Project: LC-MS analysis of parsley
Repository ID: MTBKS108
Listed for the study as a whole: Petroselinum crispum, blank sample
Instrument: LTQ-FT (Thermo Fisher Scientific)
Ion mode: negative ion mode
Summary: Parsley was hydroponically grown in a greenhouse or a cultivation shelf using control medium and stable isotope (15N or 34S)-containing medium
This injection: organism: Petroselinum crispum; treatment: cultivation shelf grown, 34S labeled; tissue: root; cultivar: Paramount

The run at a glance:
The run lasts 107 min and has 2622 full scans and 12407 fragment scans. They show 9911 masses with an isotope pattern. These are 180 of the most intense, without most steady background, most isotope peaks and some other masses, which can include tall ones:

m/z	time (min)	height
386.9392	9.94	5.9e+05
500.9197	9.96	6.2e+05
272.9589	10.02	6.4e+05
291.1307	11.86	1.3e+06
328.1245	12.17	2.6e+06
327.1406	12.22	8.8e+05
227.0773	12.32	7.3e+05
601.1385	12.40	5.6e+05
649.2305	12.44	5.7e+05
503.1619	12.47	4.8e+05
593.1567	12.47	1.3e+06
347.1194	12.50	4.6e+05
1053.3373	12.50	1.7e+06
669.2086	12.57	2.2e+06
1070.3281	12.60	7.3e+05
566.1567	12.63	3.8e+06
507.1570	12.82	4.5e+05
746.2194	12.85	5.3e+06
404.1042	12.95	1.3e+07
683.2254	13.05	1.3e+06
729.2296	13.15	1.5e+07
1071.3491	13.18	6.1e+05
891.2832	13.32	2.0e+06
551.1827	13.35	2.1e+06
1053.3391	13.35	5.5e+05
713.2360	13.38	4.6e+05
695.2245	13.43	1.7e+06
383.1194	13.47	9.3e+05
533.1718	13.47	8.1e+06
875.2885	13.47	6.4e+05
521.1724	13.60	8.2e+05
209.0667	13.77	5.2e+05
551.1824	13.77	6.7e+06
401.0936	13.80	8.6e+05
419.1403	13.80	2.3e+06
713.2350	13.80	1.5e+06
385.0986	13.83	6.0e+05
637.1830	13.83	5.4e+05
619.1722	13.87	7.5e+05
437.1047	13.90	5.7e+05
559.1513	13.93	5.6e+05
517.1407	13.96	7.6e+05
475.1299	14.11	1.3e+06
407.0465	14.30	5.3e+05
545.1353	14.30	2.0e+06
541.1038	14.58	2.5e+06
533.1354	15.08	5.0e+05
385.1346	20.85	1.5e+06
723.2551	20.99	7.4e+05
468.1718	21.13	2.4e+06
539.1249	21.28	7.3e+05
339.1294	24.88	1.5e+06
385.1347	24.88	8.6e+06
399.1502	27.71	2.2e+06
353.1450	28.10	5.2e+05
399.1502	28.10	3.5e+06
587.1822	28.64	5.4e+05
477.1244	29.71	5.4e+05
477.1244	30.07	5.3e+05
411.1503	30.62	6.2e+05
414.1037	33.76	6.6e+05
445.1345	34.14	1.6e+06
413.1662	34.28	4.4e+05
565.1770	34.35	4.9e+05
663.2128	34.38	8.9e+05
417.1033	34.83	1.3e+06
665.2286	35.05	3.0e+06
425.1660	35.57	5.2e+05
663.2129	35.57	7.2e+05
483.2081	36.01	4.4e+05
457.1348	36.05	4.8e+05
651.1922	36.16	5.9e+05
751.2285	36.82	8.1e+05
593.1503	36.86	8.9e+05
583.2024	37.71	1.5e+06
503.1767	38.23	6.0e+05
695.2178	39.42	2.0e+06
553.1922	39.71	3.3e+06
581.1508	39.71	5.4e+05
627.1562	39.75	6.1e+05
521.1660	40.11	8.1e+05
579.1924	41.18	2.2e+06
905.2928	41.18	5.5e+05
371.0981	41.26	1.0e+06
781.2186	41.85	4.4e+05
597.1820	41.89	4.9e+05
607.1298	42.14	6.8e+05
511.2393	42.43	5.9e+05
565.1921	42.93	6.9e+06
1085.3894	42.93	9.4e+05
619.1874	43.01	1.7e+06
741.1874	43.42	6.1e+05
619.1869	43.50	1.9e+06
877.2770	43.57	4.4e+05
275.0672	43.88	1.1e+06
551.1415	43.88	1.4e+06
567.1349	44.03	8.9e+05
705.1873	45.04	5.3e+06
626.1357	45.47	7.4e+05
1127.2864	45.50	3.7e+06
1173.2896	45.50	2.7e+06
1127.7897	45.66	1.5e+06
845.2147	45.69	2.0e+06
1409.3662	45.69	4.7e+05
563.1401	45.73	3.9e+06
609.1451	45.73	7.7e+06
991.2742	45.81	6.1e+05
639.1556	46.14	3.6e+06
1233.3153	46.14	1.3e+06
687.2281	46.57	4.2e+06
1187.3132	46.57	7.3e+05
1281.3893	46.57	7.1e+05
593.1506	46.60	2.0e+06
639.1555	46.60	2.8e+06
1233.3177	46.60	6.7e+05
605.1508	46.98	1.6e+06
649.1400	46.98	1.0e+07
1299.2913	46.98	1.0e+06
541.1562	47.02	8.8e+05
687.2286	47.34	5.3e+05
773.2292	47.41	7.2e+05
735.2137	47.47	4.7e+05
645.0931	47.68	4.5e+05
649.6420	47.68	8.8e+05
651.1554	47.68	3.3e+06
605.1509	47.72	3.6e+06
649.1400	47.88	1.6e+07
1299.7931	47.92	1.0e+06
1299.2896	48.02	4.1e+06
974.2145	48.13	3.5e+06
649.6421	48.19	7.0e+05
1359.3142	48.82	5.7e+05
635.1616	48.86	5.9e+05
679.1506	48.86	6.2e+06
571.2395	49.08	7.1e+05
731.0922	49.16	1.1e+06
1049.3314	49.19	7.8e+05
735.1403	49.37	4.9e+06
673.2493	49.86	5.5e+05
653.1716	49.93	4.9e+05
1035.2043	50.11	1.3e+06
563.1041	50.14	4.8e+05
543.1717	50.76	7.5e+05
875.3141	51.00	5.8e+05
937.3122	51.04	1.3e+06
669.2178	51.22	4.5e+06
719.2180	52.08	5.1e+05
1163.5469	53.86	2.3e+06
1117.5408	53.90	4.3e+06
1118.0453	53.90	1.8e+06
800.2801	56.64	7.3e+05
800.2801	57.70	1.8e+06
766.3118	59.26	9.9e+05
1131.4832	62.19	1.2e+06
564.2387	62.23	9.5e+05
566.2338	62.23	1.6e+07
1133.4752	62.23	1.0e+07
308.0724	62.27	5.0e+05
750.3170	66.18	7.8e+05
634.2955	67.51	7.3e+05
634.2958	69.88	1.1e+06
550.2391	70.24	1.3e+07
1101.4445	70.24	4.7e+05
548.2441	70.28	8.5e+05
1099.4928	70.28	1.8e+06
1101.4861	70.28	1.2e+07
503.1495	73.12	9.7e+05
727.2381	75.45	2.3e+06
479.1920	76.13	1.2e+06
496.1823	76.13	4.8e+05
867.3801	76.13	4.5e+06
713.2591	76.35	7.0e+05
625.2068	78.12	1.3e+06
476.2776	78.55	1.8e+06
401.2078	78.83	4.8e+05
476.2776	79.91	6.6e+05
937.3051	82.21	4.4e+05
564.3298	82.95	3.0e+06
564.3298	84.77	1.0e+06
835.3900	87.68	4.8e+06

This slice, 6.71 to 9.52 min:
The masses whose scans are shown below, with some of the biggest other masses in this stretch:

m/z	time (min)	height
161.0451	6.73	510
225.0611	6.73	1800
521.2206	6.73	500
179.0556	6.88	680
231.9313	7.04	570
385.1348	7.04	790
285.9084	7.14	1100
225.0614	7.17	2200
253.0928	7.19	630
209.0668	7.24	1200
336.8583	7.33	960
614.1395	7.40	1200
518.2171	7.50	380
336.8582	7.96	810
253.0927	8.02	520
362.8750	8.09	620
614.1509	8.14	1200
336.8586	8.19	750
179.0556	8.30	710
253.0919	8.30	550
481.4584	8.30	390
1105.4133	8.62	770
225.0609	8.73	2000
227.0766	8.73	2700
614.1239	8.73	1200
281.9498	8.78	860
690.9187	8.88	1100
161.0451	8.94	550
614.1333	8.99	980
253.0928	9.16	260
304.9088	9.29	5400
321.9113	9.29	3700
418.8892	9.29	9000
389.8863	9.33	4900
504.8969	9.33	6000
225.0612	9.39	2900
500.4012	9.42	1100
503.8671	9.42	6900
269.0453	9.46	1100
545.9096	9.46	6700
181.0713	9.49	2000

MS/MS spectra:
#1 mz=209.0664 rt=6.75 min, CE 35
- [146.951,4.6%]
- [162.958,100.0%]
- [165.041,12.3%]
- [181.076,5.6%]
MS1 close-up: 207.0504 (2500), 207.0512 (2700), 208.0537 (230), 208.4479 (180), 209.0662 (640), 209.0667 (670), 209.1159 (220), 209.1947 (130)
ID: Ion formula probably C7H13O7-. Some main peaks are unassigned, so the spectrum may be mixed. The spectrum may be mixed.

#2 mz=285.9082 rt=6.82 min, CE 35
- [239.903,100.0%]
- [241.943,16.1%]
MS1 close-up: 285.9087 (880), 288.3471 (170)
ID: Reads as inorganic or metal-containing ion.

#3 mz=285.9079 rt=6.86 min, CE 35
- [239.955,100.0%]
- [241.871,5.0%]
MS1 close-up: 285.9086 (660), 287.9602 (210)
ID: Reads as inorganic or metal-containing ion.

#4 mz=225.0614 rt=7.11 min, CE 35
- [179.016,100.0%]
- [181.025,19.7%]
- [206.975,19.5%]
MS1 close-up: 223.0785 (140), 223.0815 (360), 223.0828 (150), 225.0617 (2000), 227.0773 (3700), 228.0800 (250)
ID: Ion formula probably C7H13O8-. This scan alone may not settle the call. Some main peaks are unassigned, so the spectrum may be mixed.

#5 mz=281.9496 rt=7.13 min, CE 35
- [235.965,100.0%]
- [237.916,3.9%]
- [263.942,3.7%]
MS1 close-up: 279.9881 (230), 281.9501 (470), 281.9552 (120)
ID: Reads as inorganic or metal-containing ion.

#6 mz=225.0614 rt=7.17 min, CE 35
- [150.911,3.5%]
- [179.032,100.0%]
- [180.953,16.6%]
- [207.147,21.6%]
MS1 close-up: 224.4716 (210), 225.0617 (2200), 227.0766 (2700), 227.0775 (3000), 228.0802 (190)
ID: Ion formula probably C7H13O8-. This scan alone may not settle the call. Some main peaks are unassigned, so the spectrum may be mixed.

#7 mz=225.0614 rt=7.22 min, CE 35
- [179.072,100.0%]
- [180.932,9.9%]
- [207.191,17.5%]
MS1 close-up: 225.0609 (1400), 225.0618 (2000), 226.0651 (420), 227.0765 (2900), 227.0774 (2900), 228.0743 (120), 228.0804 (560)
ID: Ion formula probably C7H13O8-. This scan alone may not settle the call. Some main peaks are unassigned, so the spectrum may be mixed.

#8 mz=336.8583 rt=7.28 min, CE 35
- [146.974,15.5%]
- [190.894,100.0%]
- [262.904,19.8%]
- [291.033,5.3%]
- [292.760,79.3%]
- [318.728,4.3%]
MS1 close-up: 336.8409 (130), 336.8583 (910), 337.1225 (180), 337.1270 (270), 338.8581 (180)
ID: Reads as inorganic or metal-containing ion. This scan alone may not settle the call.

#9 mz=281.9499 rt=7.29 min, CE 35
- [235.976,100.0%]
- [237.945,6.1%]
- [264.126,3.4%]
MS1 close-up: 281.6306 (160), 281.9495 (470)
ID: Reads as inorganic or metal-containing ion.

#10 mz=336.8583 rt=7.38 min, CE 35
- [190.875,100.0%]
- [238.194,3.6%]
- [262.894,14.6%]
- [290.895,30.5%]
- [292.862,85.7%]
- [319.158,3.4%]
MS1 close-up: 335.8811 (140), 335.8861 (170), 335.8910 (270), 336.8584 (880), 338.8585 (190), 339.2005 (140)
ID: Reads as inorganic or metal-containing ion.

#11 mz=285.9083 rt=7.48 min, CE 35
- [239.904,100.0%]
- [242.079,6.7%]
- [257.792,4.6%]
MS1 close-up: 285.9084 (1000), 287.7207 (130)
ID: Reads as inorganic or metal-containing ion.

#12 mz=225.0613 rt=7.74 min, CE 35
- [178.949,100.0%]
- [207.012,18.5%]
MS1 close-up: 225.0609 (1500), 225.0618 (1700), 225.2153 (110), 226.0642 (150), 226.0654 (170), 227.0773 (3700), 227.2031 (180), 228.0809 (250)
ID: Ion formula probably C7H13O8-. This scan alone may not settle the call. Some main peaks are unassigned, so the spectrum may be mixed.

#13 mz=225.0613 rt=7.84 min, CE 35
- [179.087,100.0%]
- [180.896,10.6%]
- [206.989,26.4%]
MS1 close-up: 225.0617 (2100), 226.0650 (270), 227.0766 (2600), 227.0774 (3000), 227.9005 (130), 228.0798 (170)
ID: Ion formula probably C7H13O8-. This scan alone may not settle the call. Some main peaks are unassigned, so the spectrum may be mixed.

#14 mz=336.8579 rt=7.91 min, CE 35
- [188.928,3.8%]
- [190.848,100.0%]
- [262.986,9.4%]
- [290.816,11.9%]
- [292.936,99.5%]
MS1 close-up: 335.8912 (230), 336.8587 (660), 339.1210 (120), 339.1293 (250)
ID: Reads as inorganic or metal-containing ion.

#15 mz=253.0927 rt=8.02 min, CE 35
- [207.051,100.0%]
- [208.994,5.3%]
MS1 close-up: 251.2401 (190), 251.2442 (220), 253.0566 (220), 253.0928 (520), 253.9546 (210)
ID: The ion is C9H17O8-.
Peak formulas, by exact mass: 207.051 C7H11O7- loss of C2H6O
Possible structures (probability): 0.27 OCC(O)COC1OC(CO)C(O)C(O)C1O as [M-H]- | 0.07 2-(alpha-galactosyl)glycerol, OCC(CO)OC1OC(CO)C(O)C(O)C1O as [M-H]- | 0.03 Eleutheroside C, CCOC1OC(CO)C(O)C(O)C1O as [M+HCOO]- | 0.63 none of these

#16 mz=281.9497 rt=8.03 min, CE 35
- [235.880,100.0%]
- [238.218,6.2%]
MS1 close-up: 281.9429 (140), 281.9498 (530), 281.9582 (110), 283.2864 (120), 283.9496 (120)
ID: Reads as inorganic or metal-containing ion.

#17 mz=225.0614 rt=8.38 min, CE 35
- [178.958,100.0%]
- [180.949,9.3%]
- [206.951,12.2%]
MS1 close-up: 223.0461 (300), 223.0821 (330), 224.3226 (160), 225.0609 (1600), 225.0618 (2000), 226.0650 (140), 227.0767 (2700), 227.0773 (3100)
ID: Ion formula probably C7H13O8-. Some main peaks are unassigned, so the spectrum may be mixed.

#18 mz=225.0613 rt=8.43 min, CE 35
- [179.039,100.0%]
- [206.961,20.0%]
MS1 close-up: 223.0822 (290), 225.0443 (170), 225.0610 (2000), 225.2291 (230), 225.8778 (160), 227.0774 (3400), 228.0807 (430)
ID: Ion formula probably C7H13O8-. Another ion of the same compound would help confirm this. Some main peaks are unassigned, so the spectrum may be mixed.

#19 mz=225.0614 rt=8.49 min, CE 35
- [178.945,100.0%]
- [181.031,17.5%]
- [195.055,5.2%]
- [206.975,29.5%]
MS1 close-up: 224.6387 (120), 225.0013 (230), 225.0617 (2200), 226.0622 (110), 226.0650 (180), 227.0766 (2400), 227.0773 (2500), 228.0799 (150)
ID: The ion is C7H13O8-. This scan alone may not settle the call. Some main peaks are unassigned, so the spectrum may be mixed.

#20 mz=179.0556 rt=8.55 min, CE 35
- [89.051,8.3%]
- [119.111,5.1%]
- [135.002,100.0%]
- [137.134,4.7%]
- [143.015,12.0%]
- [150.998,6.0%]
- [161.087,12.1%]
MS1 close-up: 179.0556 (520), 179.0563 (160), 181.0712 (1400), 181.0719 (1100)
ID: Ion formula probably C6H11O6-. Another ion of the same compound would help confirm this. Some main peaks are unassigned, so the spectrum may be mixed.

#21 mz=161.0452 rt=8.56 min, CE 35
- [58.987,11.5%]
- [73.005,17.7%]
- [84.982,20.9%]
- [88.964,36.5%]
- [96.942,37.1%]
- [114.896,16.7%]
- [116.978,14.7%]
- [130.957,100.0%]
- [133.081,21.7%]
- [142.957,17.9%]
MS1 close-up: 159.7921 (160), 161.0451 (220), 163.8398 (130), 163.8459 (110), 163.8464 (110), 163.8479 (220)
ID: Ion formula probably C6H9O5-. Another ion of the same compound would help confirm this. Some main peaks are unassigned, so the spectrum may be mixed.

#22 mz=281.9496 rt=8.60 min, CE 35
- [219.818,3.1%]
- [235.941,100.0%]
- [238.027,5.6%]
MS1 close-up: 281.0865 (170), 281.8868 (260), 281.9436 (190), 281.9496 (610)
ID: Reads as inorganic or metal-containing ion.

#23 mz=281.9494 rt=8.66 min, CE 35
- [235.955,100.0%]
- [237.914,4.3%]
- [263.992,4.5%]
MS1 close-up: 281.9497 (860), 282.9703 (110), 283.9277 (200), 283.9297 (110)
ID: Reads as inorganic or metal-containing ion.

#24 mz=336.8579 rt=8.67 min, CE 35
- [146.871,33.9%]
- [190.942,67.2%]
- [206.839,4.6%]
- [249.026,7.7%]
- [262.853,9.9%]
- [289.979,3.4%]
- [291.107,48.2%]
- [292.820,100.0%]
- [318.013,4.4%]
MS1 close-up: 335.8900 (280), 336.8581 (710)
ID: Reads as inorganic or metal-containing ion.

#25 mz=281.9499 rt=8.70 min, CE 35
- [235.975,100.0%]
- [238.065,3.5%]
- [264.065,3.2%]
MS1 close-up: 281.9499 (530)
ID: Reads as inorganic or metal-containing ion.

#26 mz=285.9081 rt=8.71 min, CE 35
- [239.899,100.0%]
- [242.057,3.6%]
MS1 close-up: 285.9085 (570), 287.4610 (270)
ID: Reads as inorganic or metal-containing ion.

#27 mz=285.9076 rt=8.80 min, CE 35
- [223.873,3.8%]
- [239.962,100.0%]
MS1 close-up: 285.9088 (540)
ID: Reads as inorganic or metal-containing ion.

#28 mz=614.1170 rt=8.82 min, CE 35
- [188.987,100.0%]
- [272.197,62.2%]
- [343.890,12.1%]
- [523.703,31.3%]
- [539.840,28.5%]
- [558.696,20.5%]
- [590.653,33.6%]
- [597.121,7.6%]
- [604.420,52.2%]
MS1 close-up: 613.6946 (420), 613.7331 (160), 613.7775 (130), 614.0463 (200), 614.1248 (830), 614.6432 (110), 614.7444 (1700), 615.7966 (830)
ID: Reads as inorganic or metal-containing ion.

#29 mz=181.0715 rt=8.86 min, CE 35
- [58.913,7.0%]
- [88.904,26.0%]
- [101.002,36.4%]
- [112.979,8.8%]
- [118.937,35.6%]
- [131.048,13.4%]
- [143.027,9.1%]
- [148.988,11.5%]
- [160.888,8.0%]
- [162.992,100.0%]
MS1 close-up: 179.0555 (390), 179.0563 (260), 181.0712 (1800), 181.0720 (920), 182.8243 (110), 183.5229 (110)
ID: Ion formula probably C6H13O6-. Some main peaks are unassigned, so the spectrum may be mixed.

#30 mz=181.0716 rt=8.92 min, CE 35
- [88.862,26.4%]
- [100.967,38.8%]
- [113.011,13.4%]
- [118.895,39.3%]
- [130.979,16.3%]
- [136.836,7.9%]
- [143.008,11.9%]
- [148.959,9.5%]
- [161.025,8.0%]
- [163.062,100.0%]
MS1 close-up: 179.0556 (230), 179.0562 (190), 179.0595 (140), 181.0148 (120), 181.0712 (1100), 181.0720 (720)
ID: [M-H]- of C6H14O6; a weak lead is Mannitol, OCC(O)C(O)C(O)C(O)CO or something close to it. Some main peaks are unassigned, so the spectrum may be mixed.

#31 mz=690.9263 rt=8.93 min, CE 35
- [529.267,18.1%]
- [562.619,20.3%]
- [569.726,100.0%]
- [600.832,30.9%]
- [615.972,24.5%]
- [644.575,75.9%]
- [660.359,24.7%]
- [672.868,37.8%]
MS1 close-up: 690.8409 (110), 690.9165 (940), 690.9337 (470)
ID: Reads as inorganic or metal-containing ion.

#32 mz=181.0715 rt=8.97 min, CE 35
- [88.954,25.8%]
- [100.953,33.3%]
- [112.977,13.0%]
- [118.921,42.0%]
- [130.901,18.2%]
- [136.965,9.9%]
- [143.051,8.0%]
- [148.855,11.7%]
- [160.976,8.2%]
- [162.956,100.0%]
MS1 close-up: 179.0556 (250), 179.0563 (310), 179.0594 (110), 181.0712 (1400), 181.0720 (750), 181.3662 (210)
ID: Ion formula probably C6H13O6-. This scan alone may not settle the call. Some main peaks are unassigned, so the spectrum may be mixed.

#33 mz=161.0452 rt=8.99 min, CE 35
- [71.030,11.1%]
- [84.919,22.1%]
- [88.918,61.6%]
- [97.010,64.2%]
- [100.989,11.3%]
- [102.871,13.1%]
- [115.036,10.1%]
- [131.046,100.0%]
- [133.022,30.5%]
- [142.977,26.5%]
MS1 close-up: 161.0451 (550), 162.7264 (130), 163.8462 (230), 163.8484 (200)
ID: Ion formula probably C6H9O5-. Another ion of the same compound would help confirm this. Some main peaks are unassigned, so the spectrum may be mixed.

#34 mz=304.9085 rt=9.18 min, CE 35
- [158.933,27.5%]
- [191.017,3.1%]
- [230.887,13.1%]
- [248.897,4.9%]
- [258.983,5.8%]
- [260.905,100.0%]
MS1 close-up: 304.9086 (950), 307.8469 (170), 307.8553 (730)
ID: Reads as inorganic or metal-containing ion.

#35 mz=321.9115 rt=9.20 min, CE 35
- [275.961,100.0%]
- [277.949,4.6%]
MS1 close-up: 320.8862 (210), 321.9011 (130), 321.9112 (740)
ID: Reads as inorganic or metal-containing ion.

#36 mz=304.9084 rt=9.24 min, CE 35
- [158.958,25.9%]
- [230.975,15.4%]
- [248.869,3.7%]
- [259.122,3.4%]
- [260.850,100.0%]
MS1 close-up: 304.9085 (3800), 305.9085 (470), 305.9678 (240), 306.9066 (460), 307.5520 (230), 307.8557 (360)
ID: Reads as inorganic or metal-containing ion.

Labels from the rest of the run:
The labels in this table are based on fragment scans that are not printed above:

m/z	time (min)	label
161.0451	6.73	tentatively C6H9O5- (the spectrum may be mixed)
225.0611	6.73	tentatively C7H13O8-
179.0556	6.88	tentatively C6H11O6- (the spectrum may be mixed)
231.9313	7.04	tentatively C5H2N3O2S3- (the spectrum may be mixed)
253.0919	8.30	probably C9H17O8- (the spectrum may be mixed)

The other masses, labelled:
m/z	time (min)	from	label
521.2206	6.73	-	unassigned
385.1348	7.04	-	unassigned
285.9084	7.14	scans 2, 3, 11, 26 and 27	probably an inorganic or metal-containing ion
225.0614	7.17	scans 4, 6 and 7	tentatively C7H13O8- (the spectrum may be mixed)
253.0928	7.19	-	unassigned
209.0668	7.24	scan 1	tentatively C7H13O7- (the spectrum may be mixed)
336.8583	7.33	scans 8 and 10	probably an inorganic or metal-containing ion
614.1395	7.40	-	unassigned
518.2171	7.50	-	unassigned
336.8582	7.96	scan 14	probably an inorganic or metal-containing ion
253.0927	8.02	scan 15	C9H17O8-
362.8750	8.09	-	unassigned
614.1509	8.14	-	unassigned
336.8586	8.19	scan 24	probably an inorganic or metal-containing ion
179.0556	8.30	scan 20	tentatively C6H11O6- (the spectrum may be mixed)
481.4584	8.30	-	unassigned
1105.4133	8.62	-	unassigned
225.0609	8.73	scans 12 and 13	tentatively C7H13O8- (the spectrum may be mixed)
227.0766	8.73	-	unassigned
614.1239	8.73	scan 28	probably an inorganic or metal-containing ion
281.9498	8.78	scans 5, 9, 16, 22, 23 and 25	probably an inorganic or metal-containing ion
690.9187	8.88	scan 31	probably an inorganic or metal-containing ion
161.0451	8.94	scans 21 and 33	tentatively C6H9O5- (the spectrum may be mixed)
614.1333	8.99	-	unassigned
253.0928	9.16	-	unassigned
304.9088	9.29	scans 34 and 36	probably an inorganic or metal-containing ion
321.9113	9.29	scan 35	probably an inorganic or metal-containing ion
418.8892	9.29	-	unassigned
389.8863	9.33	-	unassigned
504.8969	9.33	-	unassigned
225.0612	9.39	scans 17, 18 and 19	tentatively C7H13O8- (the spectrum may be mixed)
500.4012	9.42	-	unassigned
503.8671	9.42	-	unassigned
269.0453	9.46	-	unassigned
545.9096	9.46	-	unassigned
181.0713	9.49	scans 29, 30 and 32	tentatively Mannitol or an isomer, C6H14O6 [M-H]- (the spectrum may be mixed)